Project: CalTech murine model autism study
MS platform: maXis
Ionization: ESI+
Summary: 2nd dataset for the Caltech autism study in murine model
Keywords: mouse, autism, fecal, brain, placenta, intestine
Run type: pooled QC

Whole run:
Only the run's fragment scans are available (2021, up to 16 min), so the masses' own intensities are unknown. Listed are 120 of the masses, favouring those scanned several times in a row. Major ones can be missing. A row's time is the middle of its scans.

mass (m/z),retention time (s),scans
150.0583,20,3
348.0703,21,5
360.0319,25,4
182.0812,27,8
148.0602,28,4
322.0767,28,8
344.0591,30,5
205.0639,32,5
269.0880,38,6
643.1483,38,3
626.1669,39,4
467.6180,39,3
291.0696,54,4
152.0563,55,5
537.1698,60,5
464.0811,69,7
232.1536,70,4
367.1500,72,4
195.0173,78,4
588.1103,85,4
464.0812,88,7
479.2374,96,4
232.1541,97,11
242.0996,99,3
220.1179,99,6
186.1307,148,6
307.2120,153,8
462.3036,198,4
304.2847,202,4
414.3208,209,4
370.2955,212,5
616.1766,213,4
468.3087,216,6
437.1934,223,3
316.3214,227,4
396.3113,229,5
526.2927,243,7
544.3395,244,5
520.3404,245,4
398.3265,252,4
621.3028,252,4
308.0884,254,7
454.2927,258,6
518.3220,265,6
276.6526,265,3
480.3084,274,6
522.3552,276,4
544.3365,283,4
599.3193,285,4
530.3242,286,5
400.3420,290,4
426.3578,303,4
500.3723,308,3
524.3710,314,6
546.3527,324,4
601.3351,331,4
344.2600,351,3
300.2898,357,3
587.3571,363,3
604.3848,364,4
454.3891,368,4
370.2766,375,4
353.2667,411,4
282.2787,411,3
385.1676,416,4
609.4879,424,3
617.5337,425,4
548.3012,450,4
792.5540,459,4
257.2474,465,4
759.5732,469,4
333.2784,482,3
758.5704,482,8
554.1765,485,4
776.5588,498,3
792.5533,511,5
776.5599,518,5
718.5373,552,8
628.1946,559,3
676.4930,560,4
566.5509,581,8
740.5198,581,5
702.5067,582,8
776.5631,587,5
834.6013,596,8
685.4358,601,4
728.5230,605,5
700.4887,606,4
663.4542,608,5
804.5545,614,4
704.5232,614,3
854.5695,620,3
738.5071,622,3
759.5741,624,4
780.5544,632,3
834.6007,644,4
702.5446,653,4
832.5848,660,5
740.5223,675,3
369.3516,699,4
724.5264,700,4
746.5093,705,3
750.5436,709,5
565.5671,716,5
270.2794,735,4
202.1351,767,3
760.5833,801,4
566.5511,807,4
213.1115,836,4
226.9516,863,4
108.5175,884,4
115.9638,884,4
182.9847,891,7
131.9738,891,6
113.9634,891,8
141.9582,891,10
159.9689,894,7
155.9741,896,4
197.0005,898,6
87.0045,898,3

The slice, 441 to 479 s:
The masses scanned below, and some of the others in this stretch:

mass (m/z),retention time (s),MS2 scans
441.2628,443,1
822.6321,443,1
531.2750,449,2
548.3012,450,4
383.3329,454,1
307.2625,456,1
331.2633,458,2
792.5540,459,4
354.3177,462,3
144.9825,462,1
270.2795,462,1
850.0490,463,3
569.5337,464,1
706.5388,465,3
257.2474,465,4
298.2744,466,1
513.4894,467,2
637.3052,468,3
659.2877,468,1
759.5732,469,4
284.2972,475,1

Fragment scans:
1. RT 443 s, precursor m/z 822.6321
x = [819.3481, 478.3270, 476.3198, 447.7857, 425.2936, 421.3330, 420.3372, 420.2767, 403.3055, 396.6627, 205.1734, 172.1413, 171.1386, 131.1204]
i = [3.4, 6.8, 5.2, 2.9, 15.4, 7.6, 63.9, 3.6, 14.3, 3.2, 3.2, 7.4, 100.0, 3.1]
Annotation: Tentatively Triethylene glycol bis(2-ethylhexanoate), CCCCC(CC)C(=O)OCCOCCOCCOC(=O)C(CC)CCCC or a related isomer (C22H42O6, [2M+NH4]+). This ion alone may not settle the call.
Peak formulas, by exact mass:
171.1386: C10H19O2+
403.3055: C22H43O6+
420.3372: C30H44O+•
425.2936: C27H39NO3+•
476.3198: C24H46NO8+

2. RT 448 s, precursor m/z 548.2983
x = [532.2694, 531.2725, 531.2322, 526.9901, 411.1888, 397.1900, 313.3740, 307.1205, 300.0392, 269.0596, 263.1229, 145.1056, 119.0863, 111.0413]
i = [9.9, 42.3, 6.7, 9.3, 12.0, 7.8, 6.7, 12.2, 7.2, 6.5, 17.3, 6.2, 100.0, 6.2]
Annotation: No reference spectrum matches. No formula scored well. Precursor loses NH3 to 531.2725.

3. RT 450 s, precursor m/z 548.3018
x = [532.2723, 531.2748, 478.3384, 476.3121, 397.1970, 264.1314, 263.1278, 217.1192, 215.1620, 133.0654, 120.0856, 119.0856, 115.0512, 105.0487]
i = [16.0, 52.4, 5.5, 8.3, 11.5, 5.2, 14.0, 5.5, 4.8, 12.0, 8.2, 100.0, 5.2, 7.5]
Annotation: Best ion formula, uncertain: C34H38N5O2+.
Peak formulas, by exact mass:
119.0856: C9H11+
133.0654: C9H9O+
263.1278: C16H15N4+
531.2748: C34H35N4O2+ (NH3 lost)

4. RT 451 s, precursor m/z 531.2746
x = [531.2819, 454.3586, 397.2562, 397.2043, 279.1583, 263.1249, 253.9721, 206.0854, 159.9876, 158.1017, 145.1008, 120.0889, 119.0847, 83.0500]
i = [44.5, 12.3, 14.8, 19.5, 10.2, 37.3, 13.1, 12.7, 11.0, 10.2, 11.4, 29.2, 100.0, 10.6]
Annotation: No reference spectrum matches. No formula scored well. Fragments with one fitting formula: 145.1008 C11H13+, 119.0847 C9H11+.

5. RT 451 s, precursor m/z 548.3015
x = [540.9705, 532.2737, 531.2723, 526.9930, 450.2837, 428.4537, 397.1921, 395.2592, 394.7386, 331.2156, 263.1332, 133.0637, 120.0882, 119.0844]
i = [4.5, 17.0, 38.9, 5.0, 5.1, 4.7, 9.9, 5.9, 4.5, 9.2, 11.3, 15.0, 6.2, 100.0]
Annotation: Best ion formula, uncertain: C34H38N5O2+.
Peak formulas, by exact mass:
119.0844: C9H11+
133.0637: C9H9O+
331.2156: C23H27N2+
397.1921: C26H25N2O2+
531.2723: C34H35N4O2+ (NH3 lost)

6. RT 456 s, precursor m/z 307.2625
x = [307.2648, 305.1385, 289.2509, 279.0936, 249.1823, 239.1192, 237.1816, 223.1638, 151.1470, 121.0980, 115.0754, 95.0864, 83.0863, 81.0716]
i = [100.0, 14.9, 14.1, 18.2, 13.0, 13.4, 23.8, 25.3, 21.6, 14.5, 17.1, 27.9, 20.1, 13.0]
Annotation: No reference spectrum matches. No formula scored well. Precursor loses H2O to 289.2509. Fragments with one fitting formula: 115.0754 C6H11O2+.

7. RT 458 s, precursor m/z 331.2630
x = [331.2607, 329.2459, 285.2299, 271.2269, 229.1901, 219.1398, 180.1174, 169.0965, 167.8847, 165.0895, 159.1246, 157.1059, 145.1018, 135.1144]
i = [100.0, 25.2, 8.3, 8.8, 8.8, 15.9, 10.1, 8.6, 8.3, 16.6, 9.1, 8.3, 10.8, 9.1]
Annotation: Best ion formula, uncertain: C22H35O2+.

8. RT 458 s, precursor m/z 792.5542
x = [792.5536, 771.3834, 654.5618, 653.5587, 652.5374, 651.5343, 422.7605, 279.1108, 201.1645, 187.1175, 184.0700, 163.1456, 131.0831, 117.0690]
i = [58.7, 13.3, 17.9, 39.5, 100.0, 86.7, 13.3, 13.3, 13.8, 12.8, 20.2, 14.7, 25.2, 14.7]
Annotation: Best ion formula, uncertain: C45H79NO8P+.

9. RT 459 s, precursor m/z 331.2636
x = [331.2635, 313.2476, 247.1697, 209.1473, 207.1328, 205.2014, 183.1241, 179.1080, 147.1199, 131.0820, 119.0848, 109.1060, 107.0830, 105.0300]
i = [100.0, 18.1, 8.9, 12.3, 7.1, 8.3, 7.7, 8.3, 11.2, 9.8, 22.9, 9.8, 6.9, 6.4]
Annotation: Composition C22H35O2+; not identified further.

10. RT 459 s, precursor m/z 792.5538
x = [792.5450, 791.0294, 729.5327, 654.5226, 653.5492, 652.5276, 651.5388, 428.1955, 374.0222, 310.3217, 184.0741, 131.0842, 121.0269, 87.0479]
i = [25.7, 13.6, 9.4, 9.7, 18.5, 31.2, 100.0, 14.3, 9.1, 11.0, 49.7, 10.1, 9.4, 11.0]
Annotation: Composition C45H79NO8P+; not identified further.

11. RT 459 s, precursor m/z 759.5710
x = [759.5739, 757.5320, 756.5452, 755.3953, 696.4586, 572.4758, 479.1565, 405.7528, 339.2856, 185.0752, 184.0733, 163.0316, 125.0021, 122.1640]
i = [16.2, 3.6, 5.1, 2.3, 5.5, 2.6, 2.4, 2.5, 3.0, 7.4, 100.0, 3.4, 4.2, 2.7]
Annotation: Likely the lipid PC 34:2 (C42H80NO8P, [M+H]+). The selected precursor is its M+1 isotope peak.

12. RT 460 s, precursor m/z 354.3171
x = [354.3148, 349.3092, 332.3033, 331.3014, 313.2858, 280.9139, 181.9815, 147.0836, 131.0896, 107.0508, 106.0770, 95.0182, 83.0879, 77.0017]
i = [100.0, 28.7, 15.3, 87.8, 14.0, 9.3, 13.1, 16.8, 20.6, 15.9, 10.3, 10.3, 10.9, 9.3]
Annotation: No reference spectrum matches. No formula scored well.

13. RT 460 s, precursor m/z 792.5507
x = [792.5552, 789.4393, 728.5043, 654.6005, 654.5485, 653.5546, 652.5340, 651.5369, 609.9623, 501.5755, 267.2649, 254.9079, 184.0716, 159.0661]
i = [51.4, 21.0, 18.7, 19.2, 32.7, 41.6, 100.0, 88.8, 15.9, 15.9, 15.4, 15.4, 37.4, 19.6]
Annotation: Composition C45H79NO8P+; not identified further. A better scan would help confirm this.

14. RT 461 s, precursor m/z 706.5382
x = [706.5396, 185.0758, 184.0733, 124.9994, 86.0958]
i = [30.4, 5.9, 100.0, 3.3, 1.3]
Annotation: Likely formula C38H76NO8P ([M+H]+, ion C38H77NO8P+). Class: Glycerophospholipids.
Peak formulas, by exact mass:
184.0733: C5H15NO4P+
706.5396: C38H77NO8P+ precursor

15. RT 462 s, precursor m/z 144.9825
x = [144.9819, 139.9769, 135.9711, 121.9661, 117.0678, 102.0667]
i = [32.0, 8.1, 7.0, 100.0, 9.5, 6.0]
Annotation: Likely inorganic or metal-containing ion. A better scan would help confirm this.

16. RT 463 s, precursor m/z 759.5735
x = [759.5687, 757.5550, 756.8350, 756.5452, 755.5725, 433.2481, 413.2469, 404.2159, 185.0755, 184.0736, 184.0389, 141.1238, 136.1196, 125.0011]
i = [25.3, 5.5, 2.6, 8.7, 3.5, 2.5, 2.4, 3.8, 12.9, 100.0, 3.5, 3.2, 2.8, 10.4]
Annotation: Likely the lipid PC 34:2 (C42H80NO8P, [M+H]+). The selected precursor is its M+1 isotope peak.

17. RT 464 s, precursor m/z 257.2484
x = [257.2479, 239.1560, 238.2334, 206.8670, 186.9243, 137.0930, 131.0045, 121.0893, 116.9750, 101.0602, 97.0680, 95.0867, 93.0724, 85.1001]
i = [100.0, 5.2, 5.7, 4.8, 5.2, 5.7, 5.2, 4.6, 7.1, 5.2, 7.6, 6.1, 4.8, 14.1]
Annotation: Composition C16H33O2+; not identified further. A better scan would help confirm this.

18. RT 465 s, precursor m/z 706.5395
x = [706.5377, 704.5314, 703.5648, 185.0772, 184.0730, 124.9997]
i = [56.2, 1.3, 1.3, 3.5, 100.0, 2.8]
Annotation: PC 30:0, C38H76NO8P, [M+H]+; phosphatidylcholine by its class-specific fragments.
Peak formulas, by exact mass:
184.0730: C5H15NO4P+
706.5377: C38H77NO8P+ precursor

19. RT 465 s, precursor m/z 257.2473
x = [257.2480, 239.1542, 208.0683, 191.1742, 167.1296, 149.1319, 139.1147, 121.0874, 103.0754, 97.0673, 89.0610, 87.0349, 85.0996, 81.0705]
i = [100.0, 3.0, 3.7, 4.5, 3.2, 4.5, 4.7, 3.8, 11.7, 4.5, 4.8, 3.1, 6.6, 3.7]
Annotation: Composition C16H33O2+; not identified further. Possibly formed in the source.

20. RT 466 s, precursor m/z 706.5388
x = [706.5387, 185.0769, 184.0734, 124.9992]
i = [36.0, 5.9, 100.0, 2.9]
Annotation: Likely formula C38H76NO8P ([M+H]+, ion C38H77NO8P+). Class: Glycerophospholipids.
Peak formulas, by exact mass:
184.0734: C5H15NO4P+
706.5387: C38H77NO8P+ precursor

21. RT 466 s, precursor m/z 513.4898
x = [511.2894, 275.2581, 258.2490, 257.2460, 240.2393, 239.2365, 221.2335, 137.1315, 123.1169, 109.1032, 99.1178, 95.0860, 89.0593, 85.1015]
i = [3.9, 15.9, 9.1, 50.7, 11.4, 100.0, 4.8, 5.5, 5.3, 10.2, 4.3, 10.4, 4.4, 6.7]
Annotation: Composition C32H65O4+; not identified further.
Peak formulas, by exact mass:
85.1015: C6H13+
95.0860: C7H11+
123.1169: C9H15+
137.1315: C10H17+
239.2365: C16H31O+
257.2460: C16H33O2+
275.2581: C16H35O3+

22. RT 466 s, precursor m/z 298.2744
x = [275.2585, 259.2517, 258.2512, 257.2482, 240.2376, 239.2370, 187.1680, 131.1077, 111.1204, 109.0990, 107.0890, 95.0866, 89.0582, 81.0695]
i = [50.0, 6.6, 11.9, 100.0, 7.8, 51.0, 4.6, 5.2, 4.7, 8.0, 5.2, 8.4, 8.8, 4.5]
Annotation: Best ion formula, uncertain: C18H36NO2+. A better scan would help confirm this.
Peak formulas, by exact mass:
81.0695: C6H9+
187.1680: C11H23O2+
239.2370: C16H31O+ (C2H5NO lost)
257.2482: C16H33O2+ (C2H3N lost)

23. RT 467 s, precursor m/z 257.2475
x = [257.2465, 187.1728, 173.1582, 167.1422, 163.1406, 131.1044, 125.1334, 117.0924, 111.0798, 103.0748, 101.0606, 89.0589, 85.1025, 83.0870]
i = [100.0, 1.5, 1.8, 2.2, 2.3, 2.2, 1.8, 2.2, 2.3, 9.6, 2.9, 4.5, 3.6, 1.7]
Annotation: Composition C16H33O2+; not identified further. Possibly formed in the source.

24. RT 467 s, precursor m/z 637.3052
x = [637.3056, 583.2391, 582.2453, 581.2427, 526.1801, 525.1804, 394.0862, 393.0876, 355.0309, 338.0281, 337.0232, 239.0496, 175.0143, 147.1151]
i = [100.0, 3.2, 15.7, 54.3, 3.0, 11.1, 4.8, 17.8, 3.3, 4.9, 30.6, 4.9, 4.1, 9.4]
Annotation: Best ion formula, uncertain: C33H51O8P2+.
Candidates for C33H50O8P2 [M+H]+, with the chance of each:
CC(C)(C)c1ccc(OP2(=O)OCC3(CO2)COP(=O)(Oc2ccc(C(C)(C)C)cc2C(C)(C)C)OC3)c(C(C)(C)C)c1 (0.28)
other (0.72)
Peak formulas, by exact mass:
175.0143: C6H8O4P+
337.0232: C11H15O8P2+
525.1804: C25H35O8P2+
581.2427: C29H43O8P2+ (C4H8 lost)
637.3056: C33H51O8P2+ precursor

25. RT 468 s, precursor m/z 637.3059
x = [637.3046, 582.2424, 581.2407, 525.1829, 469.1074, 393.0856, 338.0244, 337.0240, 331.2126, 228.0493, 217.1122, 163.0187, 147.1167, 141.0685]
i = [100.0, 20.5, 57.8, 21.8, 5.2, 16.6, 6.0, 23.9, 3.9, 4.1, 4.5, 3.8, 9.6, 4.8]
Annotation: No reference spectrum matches. No formula scored well. Precursor loses C4H8 to 581.2407. Fragments with one fitting formula: 147.1167 C11H15+.

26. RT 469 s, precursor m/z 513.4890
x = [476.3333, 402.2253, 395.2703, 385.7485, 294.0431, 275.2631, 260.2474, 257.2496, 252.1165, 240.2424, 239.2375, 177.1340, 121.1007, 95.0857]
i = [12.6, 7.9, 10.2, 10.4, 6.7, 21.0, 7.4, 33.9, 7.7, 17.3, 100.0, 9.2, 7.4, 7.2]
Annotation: Composition C32H65O4+; not identified further. A better scan would help confirm this.

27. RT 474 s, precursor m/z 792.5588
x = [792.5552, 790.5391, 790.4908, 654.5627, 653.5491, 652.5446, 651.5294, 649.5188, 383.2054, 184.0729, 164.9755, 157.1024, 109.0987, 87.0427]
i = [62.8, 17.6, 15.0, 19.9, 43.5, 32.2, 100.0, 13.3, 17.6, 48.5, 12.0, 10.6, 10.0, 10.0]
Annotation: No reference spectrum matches. No formula scored well.

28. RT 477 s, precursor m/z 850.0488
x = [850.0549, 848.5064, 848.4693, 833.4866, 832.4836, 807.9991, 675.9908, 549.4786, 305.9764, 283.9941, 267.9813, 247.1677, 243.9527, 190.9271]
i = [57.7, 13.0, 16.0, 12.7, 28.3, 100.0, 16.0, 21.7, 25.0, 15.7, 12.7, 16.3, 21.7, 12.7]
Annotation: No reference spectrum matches. No formula scored well. Precursor loses C3H6 to 807.9991.

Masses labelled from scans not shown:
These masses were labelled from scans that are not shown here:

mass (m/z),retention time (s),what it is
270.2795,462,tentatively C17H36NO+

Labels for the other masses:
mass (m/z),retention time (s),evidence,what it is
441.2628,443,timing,"probably [M+K]+ of the molecule that gives 822.6321 (tentatively Triethylene glycol bis(2-ethylhexanoate) or an isomer), usually a lab contaminant"
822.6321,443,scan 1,"tentatively Triethylene glycol bis(2-ethylhexanoate) or an isomer, C22H42O6 [2M+NH4]+, usually a lab contaminant"
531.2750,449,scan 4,unknown
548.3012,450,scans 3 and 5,tentatively C34H38N5O2+
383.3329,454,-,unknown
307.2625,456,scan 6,unknown
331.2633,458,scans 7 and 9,tentatively C22H35O2+
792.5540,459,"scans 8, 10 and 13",tentatively C45H79NO8P+
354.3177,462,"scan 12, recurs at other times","unknown (perhaps background, or a peak's tail)"
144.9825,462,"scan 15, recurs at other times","probably an inorganic or metal-containing ion (perhaps background, or a peak's tail)"
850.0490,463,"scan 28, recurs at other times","unknown (perhaps background, or a peak's tail)"
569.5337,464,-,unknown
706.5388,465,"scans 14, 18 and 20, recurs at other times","PC 30:0, C38H76NO8P [M+H]+ (perhaps background, or a peak's tail)"
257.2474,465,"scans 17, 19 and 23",probably C16H33O2+
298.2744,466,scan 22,tentatively C18H36NO2+
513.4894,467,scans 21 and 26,C32H65O4+
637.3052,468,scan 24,tentatively C33H51O8P2+
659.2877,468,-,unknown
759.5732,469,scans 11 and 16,perhaps an isotope peak of C42H81NO8P+
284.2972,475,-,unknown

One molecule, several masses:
- At 443 s, 2 masses probably come from one molecule, tentatively Triethylene glycol bis(2-ethylhexanoate) or an isomer (C22H42O6), usually a lab contaminant: 822.6321 [2M+NH4]+ and 441.2628 [M+K]+.